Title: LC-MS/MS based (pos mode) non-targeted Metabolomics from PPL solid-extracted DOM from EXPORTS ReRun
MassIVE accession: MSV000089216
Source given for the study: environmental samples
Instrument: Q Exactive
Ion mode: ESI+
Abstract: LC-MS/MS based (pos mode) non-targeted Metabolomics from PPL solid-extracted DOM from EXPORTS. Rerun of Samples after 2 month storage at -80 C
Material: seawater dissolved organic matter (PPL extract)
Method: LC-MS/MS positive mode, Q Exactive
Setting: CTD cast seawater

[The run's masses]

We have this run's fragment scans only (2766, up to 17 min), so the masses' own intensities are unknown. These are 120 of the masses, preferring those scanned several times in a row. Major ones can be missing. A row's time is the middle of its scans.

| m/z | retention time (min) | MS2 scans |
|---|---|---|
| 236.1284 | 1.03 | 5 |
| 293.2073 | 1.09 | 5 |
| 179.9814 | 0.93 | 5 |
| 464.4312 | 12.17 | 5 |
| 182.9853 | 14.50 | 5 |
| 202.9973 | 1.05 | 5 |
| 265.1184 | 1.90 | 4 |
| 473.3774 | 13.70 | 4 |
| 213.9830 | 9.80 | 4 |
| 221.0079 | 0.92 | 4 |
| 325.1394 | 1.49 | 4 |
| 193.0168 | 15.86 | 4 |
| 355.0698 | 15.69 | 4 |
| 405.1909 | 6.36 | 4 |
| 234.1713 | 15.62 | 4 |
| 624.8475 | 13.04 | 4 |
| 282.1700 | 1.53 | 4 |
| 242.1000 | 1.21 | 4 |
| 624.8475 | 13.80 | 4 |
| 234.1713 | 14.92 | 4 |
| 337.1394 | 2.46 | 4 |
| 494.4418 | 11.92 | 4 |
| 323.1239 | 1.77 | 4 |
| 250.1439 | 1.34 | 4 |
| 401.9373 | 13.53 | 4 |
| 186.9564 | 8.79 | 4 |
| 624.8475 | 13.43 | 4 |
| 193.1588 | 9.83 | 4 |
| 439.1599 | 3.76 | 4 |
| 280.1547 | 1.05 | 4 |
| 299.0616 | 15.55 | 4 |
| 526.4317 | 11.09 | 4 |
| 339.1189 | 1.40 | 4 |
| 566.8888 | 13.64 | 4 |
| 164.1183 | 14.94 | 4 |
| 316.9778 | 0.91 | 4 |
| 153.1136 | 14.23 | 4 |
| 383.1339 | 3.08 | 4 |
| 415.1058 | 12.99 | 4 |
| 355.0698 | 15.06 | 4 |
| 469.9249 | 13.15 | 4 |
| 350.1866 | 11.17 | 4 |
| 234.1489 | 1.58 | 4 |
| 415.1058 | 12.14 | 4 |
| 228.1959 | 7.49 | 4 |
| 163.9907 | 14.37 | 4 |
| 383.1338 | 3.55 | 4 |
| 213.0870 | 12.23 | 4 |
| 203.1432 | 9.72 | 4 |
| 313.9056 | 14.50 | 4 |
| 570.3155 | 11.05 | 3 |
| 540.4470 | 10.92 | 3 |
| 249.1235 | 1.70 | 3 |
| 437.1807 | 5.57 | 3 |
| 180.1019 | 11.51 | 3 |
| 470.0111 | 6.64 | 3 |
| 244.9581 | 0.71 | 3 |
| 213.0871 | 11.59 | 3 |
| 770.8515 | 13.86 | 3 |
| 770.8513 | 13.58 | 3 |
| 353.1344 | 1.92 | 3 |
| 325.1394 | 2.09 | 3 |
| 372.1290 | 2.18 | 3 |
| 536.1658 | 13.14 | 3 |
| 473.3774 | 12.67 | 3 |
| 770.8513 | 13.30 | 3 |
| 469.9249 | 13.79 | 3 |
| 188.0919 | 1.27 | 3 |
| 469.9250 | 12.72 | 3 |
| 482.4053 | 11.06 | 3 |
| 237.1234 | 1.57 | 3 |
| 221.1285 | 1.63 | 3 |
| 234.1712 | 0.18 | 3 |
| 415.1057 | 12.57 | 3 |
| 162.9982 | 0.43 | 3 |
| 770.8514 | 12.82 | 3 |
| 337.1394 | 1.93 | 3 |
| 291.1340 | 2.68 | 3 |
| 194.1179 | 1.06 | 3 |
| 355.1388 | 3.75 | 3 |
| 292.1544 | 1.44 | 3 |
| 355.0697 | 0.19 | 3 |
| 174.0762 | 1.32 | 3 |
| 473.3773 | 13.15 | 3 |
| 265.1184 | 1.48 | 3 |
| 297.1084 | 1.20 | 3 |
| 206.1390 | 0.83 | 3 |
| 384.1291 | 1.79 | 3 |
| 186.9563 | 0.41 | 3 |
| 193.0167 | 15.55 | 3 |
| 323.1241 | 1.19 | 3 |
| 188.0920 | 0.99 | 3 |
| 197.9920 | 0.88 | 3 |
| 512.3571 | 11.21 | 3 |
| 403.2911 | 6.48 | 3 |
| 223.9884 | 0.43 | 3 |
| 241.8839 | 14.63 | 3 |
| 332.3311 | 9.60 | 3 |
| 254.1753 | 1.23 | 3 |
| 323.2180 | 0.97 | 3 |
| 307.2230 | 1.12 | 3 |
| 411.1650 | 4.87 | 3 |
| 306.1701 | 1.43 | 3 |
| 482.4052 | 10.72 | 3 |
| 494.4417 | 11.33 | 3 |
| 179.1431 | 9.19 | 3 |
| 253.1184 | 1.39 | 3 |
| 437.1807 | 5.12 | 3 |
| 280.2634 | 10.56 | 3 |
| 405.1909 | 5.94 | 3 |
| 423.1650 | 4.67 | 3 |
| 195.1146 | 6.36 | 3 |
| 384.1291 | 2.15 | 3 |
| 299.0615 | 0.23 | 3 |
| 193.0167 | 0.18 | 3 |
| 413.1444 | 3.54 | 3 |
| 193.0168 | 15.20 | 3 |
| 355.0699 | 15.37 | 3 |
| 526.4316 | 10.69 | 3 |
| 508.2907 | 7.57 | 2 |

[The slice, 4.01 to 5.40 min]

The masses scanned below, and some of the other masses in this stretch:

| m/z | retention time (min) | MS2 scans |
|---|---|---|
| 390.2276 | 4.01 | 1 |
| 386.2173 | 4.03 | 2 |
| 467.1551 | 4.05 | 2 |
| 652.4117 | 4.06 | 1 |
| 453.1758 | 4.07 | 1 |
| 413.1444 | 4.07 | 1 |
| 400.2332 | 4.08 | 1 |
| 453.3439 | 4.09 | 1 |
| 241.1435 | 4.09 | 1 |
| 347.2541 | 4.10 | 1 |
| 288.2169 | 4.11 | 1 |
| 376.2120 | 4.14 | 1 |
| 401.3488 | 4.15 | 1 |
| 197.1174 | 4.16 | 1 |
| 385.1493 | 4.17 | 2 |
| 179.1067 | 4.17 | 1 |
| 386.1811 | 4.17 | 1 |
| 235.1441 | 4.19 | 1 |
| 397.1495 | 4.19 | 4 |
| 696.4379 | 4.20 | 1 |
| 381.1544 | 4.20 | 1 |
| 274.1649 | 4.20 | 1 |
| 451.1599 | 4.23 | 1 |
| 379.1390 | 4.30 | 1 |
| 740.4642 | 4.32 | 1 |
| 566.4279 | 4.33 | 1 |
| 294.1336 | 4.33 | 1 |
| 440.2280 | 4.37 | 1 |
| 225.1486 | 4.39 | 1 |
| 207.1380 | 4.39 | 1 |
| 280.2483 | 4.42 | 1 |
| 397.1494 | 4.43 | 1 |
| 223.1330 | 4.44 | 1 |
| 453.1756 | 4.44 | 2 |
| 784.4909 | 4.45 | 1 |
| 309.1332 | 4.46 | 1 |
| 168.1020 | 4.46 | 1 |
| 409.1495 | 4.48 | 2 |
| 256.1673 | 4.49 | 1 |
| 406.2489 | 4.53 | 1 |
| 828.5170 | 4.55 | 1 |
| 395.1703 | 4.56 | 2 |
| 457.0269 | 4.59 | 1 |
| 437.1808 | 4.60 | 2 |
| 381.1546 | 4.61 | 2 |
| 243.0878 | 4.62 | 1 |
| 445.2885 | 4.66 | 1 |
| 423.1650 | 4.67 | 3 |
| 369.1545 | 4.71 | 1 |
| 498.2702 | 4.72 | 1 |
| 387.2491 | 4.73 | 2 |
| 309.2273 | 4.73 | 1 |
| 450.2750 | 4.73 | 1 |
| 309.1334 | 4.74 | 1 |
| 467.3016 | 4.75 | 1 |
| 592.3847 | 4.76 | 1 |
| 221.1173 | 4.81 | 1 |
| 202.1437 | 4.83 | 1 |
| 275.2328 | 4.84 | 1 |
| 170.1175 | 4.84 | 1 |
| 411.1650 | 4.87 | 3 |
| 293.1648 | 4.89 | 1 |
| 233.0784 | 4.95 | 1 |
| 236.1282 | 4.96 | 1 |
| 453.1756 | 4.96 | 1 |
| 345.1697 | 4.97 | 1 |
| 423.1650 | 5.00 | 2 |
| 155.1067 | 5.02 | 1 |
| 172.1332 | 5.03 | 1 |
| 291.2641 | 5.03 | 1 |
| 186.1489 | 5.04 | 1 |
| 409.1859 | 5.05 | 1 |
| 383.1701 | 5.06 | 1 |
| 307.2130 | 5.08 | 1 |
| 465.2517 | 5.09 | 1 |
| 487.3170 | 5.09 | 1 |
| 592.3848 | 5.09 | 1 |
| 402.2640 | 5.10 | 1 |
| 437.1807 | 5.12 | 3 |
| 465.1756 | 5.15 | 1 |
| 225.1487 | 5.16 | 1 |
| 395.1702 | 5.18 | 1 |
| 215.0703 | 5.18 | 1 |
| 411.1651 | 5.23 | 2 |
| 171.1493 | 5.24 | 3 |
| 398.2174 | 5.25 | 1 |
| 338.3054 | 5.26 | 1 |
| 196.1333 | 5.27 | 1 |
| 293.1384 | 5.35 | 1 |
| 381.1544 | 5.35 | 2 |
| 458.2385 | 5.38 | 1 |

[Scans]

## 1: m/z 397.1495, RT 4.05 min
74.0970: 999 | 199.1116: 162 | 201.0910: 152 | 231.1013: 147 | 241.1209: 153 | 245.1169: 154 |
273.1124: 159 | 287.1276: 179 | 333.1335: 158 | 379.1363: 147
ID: C19H25O9+; most likely C19H24O9 as [M+H]+. No structure assigned.
Peak assignments: m/z 199.1116 C14H15O+ | m/z 201.0910 C13H13O2+ | m/z 231.1013 C14H15O3+ | m/z 273.1124 C16H17O4+ | m/z 333.1335 C18H21O6+ loss of CH2O2 + H2O

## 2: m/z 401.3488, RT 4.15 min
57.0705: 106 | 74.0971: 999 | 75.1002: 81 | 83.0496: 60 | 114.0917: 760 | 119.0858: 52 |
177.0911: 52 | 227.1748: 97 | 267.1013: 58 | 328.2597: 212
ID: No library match. Ranked ion formulas (unconfirmed): C21H45N4O3+, score 0.12. By mass alone: 119.0858 C9H11+, 114.0917 C6H12NO+, 83.0496 C5H7O+, 74.0971 C4H12N+, 57.0705 C4H9+.

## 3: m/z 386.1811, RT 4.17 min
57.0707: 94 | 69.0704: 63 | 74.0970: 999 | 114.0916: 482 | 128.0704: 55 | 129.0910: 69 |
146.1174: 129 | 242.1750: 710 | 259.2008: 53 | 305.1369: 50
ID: Best ion formula, uncertain: C18H28NO8+.
Peak assignments: m/z 57.0707 C4H9+ | m/z 69.0704 C5H9+ | m/z 74.0970 C4H12N+ | m/z 114.0916 C6H12NO+ | m/z 128.0704 C6H10NO2+ | m/z 129.0910 C7H13O2+ | m/z 146.1174 C7H16NO2+ | m/z 242.1750 C13H24NO3+

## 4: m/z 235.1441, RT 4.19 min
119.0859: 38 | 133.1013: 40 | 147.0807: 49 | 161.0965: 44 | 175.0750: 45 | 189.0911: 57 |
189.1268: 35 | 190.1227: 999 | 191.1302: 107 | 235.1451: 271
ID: C13H19N2O2+; most likely C13H18N2O2 as [M+H]+. No structure assigned.
Peak assignments: m/z 133.1013 C10H13+ | m/z 147.0807 C10H11O+ loss of C3H8N2O | m/z 161.0965 C11H13O+ loss of C2H6N2O | m/z 175.0750 C11H11O2+ loss of C2H8N2 | m/z 189.0911 C12H13O2+ loss of CH6N2 | m/z 190.1227 C12H16NO+ loss of CH3NO | m/z 191.1302 C12H17NO+• | m/z 235.1451 C13H19N2O2+ (precursor)

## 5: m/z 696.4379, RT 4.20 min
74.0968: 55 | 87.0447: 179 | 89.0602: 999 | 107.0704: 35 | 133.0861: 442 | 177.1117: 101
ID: Likely HO-PEG15-OH, OCCOCCOCCOCCOCCOCCOCCOCCOCCOCCOCCOCCOCCOCCOCCO (C30H62O16, [M+NH4]+). Class: Organooxygen compounds.
Peak assignments: m/z 87.0447 C4H7O2+ | m/z 89.0602 C4H9O2+ (*CCOCCO) | m/z 133.0861 C6H13O3+ (*CCOCCOCCO) | m/z 177.1117 C8H17O4+ (*CCOCCOCCOCCO)
Structure candidates for C30H62O16 [M+NH4]+, most likely first: HO-PEG15-OH, OCCOCCOCCOCCOCCOCCOCCOCCOCCOCCOCCOCCOCCOCCOCCO 0.89 | something else 0.11

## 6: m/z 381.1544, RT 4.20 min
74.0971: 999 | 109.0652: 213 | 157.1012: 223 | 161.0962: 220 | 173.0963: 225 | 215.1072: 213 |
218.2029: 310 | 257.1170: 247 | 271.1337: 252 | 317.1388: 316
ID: C19H25O8+; most likely C19H24O8 as [M+H]+. No structure assigned.
Peak assignments: m/z 109.0652 C7H9O+ | m/z 157.1012 C12H13+ | m/z 161.0962 C11H13O+ | m/z 173.0963 C12H13O+ | m/z 215.1072 C14H15O2+ | m/z 257.1170 C16H17O3+ | m/z 271.1337 C17H19O3+ | m/z 317.1388 C18H21O5+ loss of CH2O2 + H2O

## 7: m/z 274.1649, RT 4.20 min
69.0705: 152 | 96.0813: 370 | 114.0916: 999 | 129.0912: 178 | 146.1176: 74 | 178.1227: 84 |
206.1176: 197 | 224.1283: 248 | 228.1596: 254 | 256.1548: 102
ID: [M+H]+ of C13H23NO5; best candidate, uncertain: 6-[(6-methoxy-6-oxohexyl)amino]-6-oxohexanoic acid, COC(=O)CCCCCNC(=O)CCCCC(=O)O. Class: Fatty Acyls.
Peak assignments: m/z 69.0705 C5H9+ | m/z 96.0813 C6H10N+ | m/z 114.0916 C6H12NO+ | m/z 129.0912 C7H13O2+ | m/z 146.1176 C7H16NO2+ | m/z 178.1227 C11H16NO+ | m/z 206.1176 C12H16NO2+ | m/z 224.1283 C12H18NO3+ | m/z 228.1596 C12H22NO3+ loss of CH2O2 | m/z 256.1548 C13H22NO4+ loss of H2O
Structure candidates for C13H23NO5 [M+H]+, most likely first: 6-[(6-methoxy-6-oxohexyl)amino]-6-oxohexanoic acid, COC(=O)CCCCCNC(=O)CCCCC(=O)O 0.67 | something else 0.33

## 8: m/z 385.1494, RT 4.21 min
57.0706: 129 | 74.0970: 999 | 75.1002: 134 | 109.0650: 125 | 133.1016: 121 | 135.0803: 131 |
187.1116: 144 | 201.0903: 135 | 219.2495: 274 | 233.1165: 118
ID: Best ion formula, uncertain: C18H25O9+.

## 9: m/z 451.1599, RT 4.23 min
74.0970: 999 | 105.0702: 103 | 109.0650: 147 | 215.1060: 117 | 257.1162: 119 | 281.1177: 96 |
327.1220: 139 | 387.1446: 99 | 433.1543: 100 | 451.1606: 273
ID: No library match. No formula scored well. By mass alone: 109.0650 C7H9O+, 105.0702 C8H9+, 74.0970 C4H12N+.

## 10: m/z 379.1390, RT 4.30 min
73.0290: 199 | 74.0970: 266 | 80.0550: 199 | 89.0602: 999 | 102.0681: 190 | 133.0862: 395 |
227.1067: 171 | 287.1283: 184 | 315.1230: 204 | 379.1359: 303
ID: C19H23O8+; most likely C19H22O8 as [M+H]+. No structure assigned.
Peak assignments: m/z 73.0290 C3H5O2+ | m/z 89.0602 C4H9O2+ | m/z 133.0862 C6H13O3+ | m/z 227.1067 C15H15O2+ | m/z 287.1283 C17H19O4+ loss of C2H4O4 | m/z 315.1230 C18H19O5+ loss of CH2O2 + H2O | m/z 379.1359 C19H23O8+ (precursor)

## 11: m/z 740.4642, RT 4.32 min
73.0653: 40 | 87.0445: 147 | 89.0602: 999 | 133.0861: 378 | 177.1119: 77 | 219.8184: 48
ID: Likely HO-PEG16-OH, OCCOCCOCCOCCOCCOCCOCCOCCOCCOCCOCCOCCOCCOCCOCCOCCO (C32H66O17, [M+NH4]+). Class: Organooxygen compounds.
Peak assignments: m/z 73.0653 C4H9O+ | m/z 87.0445 C4H7O2+ | m/z 89.0602 C4H9O2+ (*CCOCCO) | m/z 133.0861 C6H13O3+ (*CCOCCOCCO) | m/z 177.1119 C8H17O4+ (*CCOCCOCCOCCO)
Structure candidates for C32H66O17 [M+NH4]+, most likely first: HO-PEG16-OH, OCCOCCOCCOCCOCCOCCOCCOCCOCCOCCOCCOCCOCCOCCOCCOCCO 0.83 | something else 0.17

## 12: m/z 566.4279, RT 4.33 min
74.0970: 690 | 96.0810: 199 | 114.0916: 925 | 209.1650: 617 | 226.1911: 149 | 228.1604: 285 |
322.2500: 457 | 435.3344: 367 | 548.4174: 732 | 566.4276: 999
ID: [M+H]+ of C30H55N5O5; best candidate, uncertain: O=C1CCCCCNC(=O)CCCCCNC(=O)CCCCCNC(=O)CCCCCNC(=O)CCCCCN1.
Peak assignments: m/z 74.0970 C4H12N+ | m/z 96.0810 C6H10N+ | m/z 114.0916 C6H12NO+ | m/z 209.1650 C12H21N2O+ | m/z 226.1911 C12H24N3O+ | m/z 228.1604 C12H22NO3+ | m/z 322.2500 C18H32N3O2+ | m/z 435.3344 C24H43N4O3+ | m/z 548.4174 C30H54N5O4+ loss of H2O | m/z 566.4276 C30H56N5O5+ (precursor)
Structure candidates for C30H55N5O5 [M+H]+, most likely first: O=C1CCCCCNC(=O)CCCCCNC(=O)CCCCCNC(=O)CCCCCNC(=O)CCCCCN1 0.56 | something else 0.44

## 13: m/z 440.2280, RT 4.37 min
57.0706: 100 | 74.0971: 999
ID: Best ion formula, uncertain: C22H34NO8+. This scan alone may not settle the call.
Peak assignments: m/z 57.0706 C4H9+ | m/z 74.0971 C4H12N+

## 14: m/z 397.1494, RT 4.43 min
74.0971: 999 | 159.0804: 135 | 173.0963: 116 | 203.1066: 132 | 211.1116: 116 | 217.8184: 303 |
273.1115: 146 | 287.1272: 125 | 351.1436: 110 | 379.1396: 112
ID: C19H25O9+; most likely C19H24O9 as [M+H]+. No structure assigned.

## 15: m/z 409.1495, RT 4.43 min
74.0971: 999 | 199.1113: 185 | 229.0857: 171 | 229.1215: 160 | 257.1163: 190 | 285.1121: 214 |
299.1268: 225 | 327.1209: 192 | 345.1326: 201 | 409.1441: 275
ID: Best ion formula, uncertain: C20H25O9+. This scan alone may not settle the call.

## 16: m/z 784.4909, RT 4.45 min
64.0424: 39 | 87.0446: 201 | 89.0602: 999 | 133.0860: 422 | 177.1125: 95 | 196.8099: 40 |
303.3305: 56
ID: Likely HO-PEG17-OH, OCCOCCOCCOCCOCCOCCOCCOCCOCCOCCOCCOCCOCCOCCOCCOCCOCCO (C34H70O18, [M+NH4]+).
Peak assignments: m/z 87.0446 C4H7O2+ | m/z 89.0602 C4H9O2+ (*CCOCCO) | m/z 133.0860 C6H13O3+ (*CCOCCOCCO) | m/z 177.1125 C8H17O4+ (*CCOCCOCCOCCO)
Structure candidates for C34H70O18 [M+NH4]+, most likely first: HO-PEG17-OH, OCCOCCOCCOCCOCCOCCOCCOCCOCCOCCOCCOCCOCCOCCOCCOCCOCCO 0.87 | something else 0.13

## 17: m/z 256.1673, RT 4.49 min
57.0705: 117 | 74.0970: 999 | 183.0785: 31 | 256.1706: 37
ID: Best ion formula, uncertain: C17H22NO+.
Peak assignments: m/z 57.0705 C4H9+ | m/z 74.0970 C4H12N+ | m/z 256.1706 C17H22NO+ (precursor)

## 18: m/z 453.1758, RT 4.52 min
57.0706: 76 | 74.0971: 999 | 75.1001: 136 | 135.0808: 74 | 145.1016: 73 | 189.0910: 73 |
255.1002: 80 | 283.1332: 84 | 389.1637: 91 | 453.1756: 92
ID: Best ion formula, uncertain: C22H29O10+. This scan alone may not settle the call. Much of the strong signal is not assigned to this ion.

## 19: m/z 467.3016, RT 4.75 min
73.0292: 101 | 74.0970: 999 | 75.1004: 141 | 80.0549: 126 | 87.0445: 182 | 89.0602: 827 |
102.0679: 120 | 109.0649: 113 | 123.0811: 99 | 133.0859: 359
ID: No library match. No formula scored well. By mass alone: 133.0859 C6H13O3+, 123.0811 C8H11O+, 109.0649 C7H9O+, 89.0602 C4H9O2+, 87.0445 C4H7O2+, 74.0970 C4H12N+. Often a marker: 133.0859 (polyethylene glycol unit), 89.0602 (polyethylene glycol unit); isomers are possible.

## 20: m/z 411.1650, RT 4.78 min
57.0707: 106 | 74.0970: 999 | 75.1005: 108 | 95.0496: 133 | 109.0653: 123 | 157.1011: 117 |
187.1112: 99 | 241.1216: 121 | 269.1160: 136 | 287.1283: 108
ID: C20H27O9+; most likely C20H26O9 as [M+H]+. No structure assigned. Much of the strong signal is not assigned to this ion.

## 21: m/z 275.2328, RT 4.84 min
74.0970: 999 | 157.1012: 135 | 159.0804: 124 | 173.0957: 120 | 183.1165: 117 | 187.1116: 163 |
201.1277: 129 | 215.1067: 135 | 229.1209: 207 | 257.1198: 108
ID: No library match. No formula scored well. By mass alone: 74.0970 C4H12N+.

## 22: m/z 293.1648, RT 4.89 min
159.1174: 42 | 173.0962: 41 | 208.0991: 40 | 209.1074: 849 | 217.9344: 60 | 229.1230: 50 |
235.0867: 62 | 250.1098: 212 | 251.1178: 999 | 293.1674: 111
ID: Best ion formula, uncertain: C19H21N2O+.
Peak assignments: m/z 159.1174 C12H15+ | m/z 173.0962 C12H13O+ | m/z 209.1074 C14H13N2+ loss of C5H8O | m/z 235.0867 C15H11N2O+ loss of C4H10 | m/z 250.1098 C16H14N2O+• | m/z 251.1178 C16H15N2O+ loss of C3H6 | m/z 293.1674 C19H21N2O+ (precursor)

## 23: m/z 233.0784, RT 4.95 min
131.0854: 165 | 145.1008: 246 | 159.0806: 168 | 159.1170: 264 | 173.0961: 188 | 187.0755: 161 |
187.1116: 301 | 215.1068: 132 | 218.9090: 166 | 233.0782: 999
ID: C11H14NaO4+; most likely C11H14O4 as [M+Na]+. No structure assigned.

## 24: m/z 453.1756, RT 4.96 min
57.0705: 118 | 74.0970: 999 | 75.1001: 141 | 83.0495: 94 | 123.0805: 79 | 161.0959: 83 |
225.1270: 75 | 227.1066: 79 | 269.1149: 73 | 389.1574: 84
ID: Best ion formula, uncertain: C22H29O10+. Another ion of the same compound would help confirm this. Much of the strong signal is not assigned to this ion.

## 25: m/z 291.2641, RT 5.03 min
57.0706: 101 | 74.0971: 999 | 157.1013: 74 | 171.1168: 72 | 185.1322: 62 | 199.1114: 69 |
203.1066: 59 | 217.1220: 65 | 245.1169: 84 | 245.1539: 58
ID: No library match. No formula scored well. By mass alone: 74.0971 C4H12N+.

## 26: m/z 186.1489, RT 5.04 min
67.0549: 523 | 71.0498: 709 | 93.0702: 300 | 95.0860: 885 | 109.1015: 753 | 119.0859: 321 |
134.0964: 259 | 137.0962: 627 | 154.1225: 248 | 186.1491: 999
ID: C10H20NO2+; most likely C10H19NO2 as [M+H]+. No structure assigned.
Peak assignments: m/z 67.0549 C5H7+ | m/z 71.0498 C4H7O+ | m/z 93.0702 C7H9+ | m/z 95.0860 C7H11+ loss of C3H9NO2 | m/z 109.1015 C8H13+ loss of C2H7NO2 | m/z 119.0859 C9H11+ | m/z 134.0964 C9H12N+ | m/z 137.0962 C9H13O+ | m/z 154.1225 C9H16NO+ loss of CH4O | m/z 186.1491 C10H20NO2+ (precursor)

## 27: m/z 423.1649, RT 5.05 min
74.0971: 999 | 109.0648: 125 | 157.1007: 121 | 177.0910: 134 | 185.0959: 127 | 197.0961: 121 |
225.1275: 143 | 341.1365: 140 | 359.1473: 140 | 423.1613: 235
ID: Best ion formula, uncertain: C21H27O9+.
Peak assignments: m/z 109.0648 C7H9O+ | m/z 157.1007 C12H13+ | m/z 177.0910 C11H13O2+ | m/z 185.0959 C13H13O+ | m/z 197.0961 C14H13O+ | m/z 225.1275 C16H17O+ | m/z 423.1613 C21H27O9+ (precursor)
Structure candidates for C21H26O9 [M+H]+, most likely first: CC(=O)OCC12C(C=C(C)C(=O)C1OC(C)=O)OC1C(OC(C)=O)CC2(C)C12CO2 0.14 | something else 0.86

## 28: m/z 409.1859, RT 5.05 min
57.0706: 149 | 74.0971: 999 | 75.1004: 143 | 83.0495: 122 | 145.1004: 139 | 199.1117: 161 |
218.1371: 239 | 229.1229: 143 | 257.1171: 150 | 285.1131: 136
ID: Best ion formula, uncertain: C21H29O8+.

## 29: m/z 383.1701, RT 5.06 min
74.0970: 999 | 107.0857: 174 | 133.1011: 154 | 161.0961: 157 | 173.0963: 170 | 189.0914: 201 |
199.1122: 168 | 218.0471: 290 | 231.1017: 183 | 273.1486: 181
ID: C19H27O8+; most likely C19H26O8 as [M+H]+. No structure assigned.
Peak assignments: m/z 107.0857 C8H11+ | m/z 133.1011 C10H13+ | m/z 161.0961 C11H13O+ | m/z 173.0963 C12H13O+ | m/z 189.0914 C12H13O2+ | m/z 199.1122 C14H15O+ | m/z 231.1017 C14H15O3+ | m/z 273.1486 C17H21O3+

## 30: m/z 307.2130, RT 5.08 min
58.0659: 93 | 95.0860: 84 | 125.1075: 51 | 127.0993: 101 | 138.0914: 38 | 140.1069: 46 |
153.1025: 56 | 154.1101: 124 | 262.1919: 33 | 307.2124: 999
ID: Possibly a dimer of the ion at 154.1101. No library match. No formula scored well. Losses from the precursor: CH3NO to 262.1919. By mass alone: 153.1025 C8H13N2O+, 140.1069 C8H14NO+, 138.0914 C8H12NO+, 125.1075 C7H13N2+, 95.0860 C7H11+.

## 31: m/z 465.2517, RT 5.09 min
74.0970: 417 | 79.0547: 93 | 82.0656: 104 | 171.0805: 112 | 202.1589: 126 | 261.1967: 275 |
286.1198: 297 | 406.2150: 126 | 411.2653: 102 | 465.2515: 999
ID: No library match. No formula scored well. By mass alone: 171.0805 C12H11O+, 82.0656 C5H8N+, 79.0547 C6H7+, 74.0970 C4H12N+.

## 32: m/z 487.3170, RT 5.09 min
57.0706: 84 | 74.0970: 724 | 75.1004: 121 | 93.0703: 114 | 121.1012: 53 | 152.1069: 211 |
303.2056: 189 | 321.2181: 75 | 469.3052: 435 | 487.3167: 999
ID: Ion formula C28H43N2O5+; adduct and structure open.
Peak assignments: m/z 57.0706 C4H9+ | m/z 74.0970 C4H12N+ | m/z 93.0703 C7H9+ | m/z 121.1012 C9H13+ | m/z 152.1069 C9H14NO+ | m/z 321.2181 C18H29N2O3+ | m/z 487.3167 C28H43N2O5+ (precursor)

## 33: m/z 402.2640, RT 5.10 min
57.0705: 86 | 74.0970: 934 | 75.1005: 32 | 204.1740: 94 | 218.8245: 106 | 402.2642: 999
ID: Best ion formula, uncertain: C24H36NO4+.
Peak assignments: m/z 57.0705 C4H9+ | m/z 74.0970 C4H12N+ | m/z 402.2642 C24H36NO4+ (precursor)

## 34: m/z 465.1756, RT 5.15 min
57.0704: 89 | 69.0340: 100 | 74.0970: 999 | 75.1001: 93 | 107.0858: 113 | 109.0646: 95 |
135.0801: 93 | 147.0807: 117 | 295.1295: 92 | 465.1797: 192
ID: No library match. No formula scored well. By mass alone: 109.0646 C7H9O+, 107.0858 C8H11+, 74.0970 C4H12N+, 69.0340 C4H5O+, 57.0704 C4H9+.

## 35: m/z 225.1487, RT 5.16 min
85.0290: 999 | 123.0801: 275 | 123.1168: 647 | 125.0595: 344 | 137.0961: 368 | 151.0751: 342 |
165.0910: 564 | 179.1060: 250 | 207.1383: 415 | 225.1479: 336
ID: C13H21O3+; most likely C13H20O3 as [M+H]+. No structure assigned.
Peak assignments: m/z 85.0290 C4H5O2+ | m/z 123.0801 C8H11O+ | m/z 123.1168 C9H15+ | m/z 125.0595 C7H9O2+ | m/z 137.0961 C9H13O+ loss of C4H8O2 | m/z 151.0751 C9H11O2+ loss of C4H10O | m/z 165.0910 C10H13O2+ loss of C3H8O | m/z 207.1383 C13H19O2+ loss of H2O | m/z 225.1479 C13H21O3+ (precursor)

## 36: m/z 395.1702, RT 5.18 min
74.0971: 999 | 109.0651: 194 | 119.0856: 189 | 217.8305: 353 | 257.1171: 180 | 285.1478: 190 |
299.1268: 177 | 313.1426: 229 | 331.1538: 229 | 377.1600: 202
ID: C20H27O8+; most likely C20H26O8 as [M+H]+. No structure assigned.
Peak assignments: m/z 109.0651 C7H9O+ | m/z 119.0856 C9H11+ | m/z 257.1171 C16H17O3+ | m/z 377.1600 C20H25O7+ loss of H2O
Structure candidates for C20H26O8 [M+H]+, most likely first: Glaucarubolone, CC1=CC(=O)C(O)C2(C)C1CC1OC(=O)C(O)C3C(C)C(O)C4(O)OCC13C42 0.10 | CC1COC2C1C13OC4OC(=O)CC45C(C(C)(C)C)C(O)C(OC1=O)C35C2O 0.04 | CC1COC2C(O)C34C5CC(C(C)(C)C)C36CC(=O)OC6OC4(C(=O)O5)C12O 0.03 | something else 0.83

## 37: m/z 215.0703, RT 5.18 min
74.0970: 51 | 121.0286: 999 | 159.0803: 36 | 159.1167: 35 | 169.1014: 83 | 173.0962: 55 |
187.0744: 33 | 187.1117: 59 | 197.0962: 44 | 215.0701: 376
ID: C13H11O3+; most likely C13H10O3 as [M+H]+. No structure assigned. This scan alone may not settle the call.
Peak assignments: m/z 121.0286 C7H5O2+ loss of C6H6O | m/z 215.0701 C13H11O3+ (precursor)
Structure candidates for C13H10O3 [M+H]+, most likely first: Phenyl salicylate, O=C(Oc1ccccc1)c1ccccc1O 0.13 | 4,4'-Dihydroxybenzophenone, O=C(c1ccc(O)cc1)c1ccc(O)cc1 0.04 | something else 0.83

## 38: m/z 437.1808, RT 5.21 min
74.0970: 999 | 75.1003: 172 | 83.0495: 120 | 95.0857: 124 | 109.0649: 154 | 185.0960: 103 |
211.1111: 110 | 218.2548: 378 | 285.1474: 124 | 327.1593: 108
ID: Best ion formula, uncertain: C22H29O9+. Much of the strong signal is not assigned to this ion.

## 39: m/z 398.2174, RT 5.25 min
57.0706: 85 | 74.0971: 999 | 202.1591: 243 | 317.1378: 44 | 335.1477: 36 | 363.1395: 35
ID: Best ion formula, uncertain: C20H32NO7+. Another ion of the same compound would help confirm this.
Peak assignments: m/z 57.0706 C4H9+ | m/z 74.0971 C4H12N+ | m/z 202.1591 C14H20N+

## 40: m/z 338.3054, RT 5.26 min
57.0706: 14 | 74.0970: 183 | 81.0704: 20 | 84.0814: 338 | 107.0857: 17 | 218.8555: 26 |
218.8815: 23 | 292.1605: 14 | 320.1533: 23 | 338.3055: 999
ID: Ion formula C21H40NO2+; adduct and structure open.
Peak assignments: m/z 57.0706 C4H9+ | m/z 74.0970 C4H12N+ | m/z 81.0704 C6H9+ | m/z 84.0814 C5H10N+ | m/z 107.0857 C8H11+ | m/z 338.3055 C21H40NO2+ (precursor)

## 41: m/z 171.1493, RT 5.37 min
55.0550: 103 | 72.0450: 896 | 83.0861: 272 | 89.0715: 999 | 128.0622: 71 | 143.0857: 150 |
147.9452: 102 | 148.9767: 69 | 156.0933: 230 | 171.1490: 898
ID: [M+H]+ of C9H18N2O; best candidate, uncertain: 3-Cyclohexyl-1,1-dimethylurea, CN(C)C(=O)NC1CCCCC1.
Peak assignments: m/z 55.0550 C4H7+ | m/z 72.0450 C3H6NO+ loss of C6H13N | m/z 83.0861 C6H11+ loss of C3H8N2O | m/z 89.0715 C3H9N2O+ loss of C6H10 | m/z 171.1490 C9H19N2O+ (precursor)
Structure candidates for C9H18N2O [M+H]+, most likely first: 3-Cyclohexyl-1,1-dimethylurea, CN(C)C(=O)NC1CCCCC1 0.54 | something else 0.46

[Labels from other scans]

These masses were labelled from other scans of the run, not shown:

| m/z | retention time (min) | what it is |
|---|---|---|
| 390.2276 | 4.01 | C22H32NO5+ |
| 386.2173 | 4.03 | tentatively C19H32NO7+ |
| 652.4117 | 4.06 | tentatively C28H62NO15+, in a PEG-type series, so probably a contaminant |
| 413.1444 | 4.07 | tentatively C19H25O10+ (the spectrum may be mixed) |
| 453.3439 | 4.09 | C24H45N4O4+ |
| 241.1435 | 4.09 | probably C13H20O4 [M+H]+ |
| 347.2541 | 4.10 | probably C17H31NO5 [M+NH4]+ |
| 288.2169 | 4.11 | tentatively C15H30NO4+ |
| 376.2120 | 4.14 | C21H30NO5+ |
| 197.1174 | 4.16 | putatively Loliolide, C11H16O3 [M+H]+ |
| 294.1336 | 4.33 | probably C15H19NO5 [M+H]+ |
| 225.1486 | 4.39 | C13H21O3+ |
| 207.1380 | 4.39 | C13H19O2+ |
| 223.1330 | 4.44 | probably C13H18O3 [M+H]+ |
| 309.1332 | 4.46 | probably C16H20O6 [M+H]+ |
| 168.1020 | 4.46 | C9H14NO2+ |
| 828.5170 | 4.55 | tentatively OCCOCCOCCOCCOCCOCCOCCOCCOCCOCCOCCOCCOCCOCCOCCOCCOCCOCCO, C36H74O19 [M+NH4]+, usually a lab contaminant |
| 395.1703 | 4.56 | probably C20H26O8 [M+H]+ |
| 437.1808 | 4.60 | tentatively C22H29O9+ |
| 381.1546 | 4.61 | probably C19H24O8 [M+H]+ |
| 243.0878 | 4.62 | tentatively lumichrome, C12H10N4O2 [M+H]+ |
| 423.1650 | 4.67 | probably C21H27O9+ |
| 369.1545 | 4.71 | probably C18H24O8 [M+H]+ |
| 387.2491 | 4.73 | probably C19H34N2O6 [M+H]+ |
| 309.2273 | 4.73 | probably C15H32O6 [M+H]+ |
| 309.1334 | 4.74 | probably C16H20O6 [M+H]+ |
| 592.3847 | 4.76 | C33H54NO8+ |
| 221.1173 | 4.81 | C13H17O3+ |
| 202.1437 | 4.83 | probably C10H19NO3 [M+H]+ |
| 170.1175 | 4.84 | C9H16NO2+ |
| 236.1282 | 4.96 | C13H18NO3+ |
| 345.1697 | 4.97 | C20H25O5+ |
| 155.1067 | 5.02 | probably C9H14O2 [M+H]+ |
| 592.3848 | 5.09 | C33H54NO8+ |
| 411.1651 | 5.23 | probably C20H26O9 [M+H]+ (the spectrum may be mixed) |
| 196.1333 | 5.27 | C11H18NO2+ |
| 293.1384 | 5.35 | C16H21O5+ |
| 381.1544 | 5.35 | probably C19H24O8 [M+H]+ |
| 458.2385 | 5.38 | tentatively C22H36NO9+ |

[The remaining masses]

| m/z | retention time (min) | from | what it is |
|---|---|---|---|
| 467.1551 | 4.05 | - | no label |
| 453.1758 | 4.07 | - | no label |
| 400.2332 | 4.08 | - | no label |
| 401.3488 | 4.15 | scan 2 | no label |
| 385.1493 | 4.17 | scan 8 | tentatively C18H25O9+ |
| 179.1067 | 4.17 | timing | probably [M+H-H2O]+ of the molecule that gives 197.1174 (putatively Loliolide) |
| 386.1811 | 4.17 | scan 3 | tentatively C18H28NO8+ |
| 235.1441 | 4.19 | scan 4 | probably C13H18N2O2 [M+H]+ |
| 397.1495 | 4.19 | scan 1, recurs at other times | probably C19H24O9 [M+H]+ (perhaps background, or a peak's tail) |
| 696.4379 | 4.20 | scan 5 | likely HO-PEG15-OH, C30H62O16 [M+NH4]+, usually a lab contaminant |
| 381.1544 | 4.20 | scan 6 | probably C19H24O8 [M+H]+ |
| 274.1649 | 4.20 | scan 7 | tentatively 6-[(6-methoxy-6-oxohexyl)amino]-6-oxohexanoic acid, C13H23NO5 [M+H]+, usually a lab contaminant |
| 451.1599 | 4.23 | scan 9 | no label |
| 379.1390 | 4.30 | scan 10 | probably C19H22O8 [M+H]+ |
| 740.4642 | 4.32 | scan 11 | likely HO-PEG16-OH, C32H66O17 [M+NH4]+, usually a lab contaminant |
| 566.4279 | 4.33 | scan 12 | tentatively O=C1CCCCCNC(=O)CCCCCNC(=O)CCCCCNC(=O)CCCCCNC(=O)CCCCCN1, C30H55N5O5 [M+H]+, usually a lab contaminant |
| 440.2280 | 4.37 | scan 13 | tentatively C22H34NO8+ |
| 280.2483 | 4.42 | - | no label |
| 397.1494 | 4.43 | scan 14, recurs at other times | probably C19H24O9 [M+H]+ (perhaps background, or a peak's tail) |
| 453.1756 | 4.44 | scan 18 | tentatively C22H29O10+ (the spectrum may be mixed) |
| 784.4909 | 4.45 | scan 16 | likely HO-PEG17-OH, C34H70O18 [M+NH4]+, usually a lab contaminant |
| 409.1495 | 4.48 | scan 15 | tentatively C20H25O9+ |
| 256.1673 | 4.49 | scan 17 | tentatively C17H22NO+ |
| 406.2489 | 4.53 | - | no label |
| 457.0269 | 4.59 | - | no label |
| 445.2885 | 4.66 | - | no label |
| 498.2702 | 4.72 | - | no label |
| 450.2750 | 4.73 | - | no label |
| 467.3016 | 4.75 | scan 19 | no label |
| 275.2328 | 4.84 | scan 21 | no label |
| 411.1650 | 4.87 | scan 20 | probably C20H26O9 [M+H]+ (the spectrum may be mixed) |
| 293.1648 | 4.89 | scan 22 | tentatively C19H21N2O+ |
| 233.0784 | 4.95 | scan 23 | probably C11H14O4 [M+Na]+ |
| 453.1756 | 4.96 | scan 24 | tentatively C22H29O10+ (the spectrum may be mixed) |
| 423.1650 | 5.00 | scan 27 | tentatively C21H27O9+ |
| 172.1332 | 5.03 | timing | probably [M+NH4]+ of the molecule that gives 155.1067 (C9H14O2) |
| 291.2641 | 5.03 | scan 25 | no label |
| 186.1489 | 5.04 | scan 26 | probably C10H19NO2 [M+H]+ |
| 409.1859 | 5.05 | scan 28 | tentatively C21H29O8+ |
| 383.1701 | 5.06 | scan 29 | probably C19H26O8 [M+H]+ |
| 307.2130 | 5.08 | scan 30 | no label |
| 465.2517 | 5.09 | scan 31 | no label |
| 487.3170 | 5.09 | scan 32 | C28H43N2O5+ |
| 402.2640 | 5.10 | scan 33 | tentatively C24H36NO4+ |
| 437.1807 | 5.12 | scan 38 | tentatively C22H29O9+ (the spectrum may be mixed) |
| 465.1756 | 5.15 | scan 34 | no label |
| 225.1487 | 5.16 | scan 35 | probably C13H20O3 [M+H]+ |
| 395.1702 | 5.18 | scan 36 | probably C20H26O8 [M+H]+ |
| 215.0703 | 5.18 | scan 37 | probably C13H10O3 [M+H]+ |
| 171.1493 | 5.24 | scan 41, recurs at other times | tentatively 3-Cyclohexyl-1,1-dimethylurea, C9H18N2O [M+H]+ (perhaps background, or a peak's tail) |
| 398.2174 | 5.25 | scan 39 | tentatively C20H32NO7+ |
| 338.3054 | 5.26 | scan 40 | C21H40NO2+ |

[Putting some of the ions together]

- At 4.16 min, 2 masses probably come from one molecule, putatively Loliolide (C11H16O3): 197.1174 [M+H]+ and 179.1067 [M+H-H2O]+.
- At 5.02 min, 2 masses probably come from one molecule, C9H14O2: 155.1067 [M+H]+ and 172.1332 [M+NH4]+.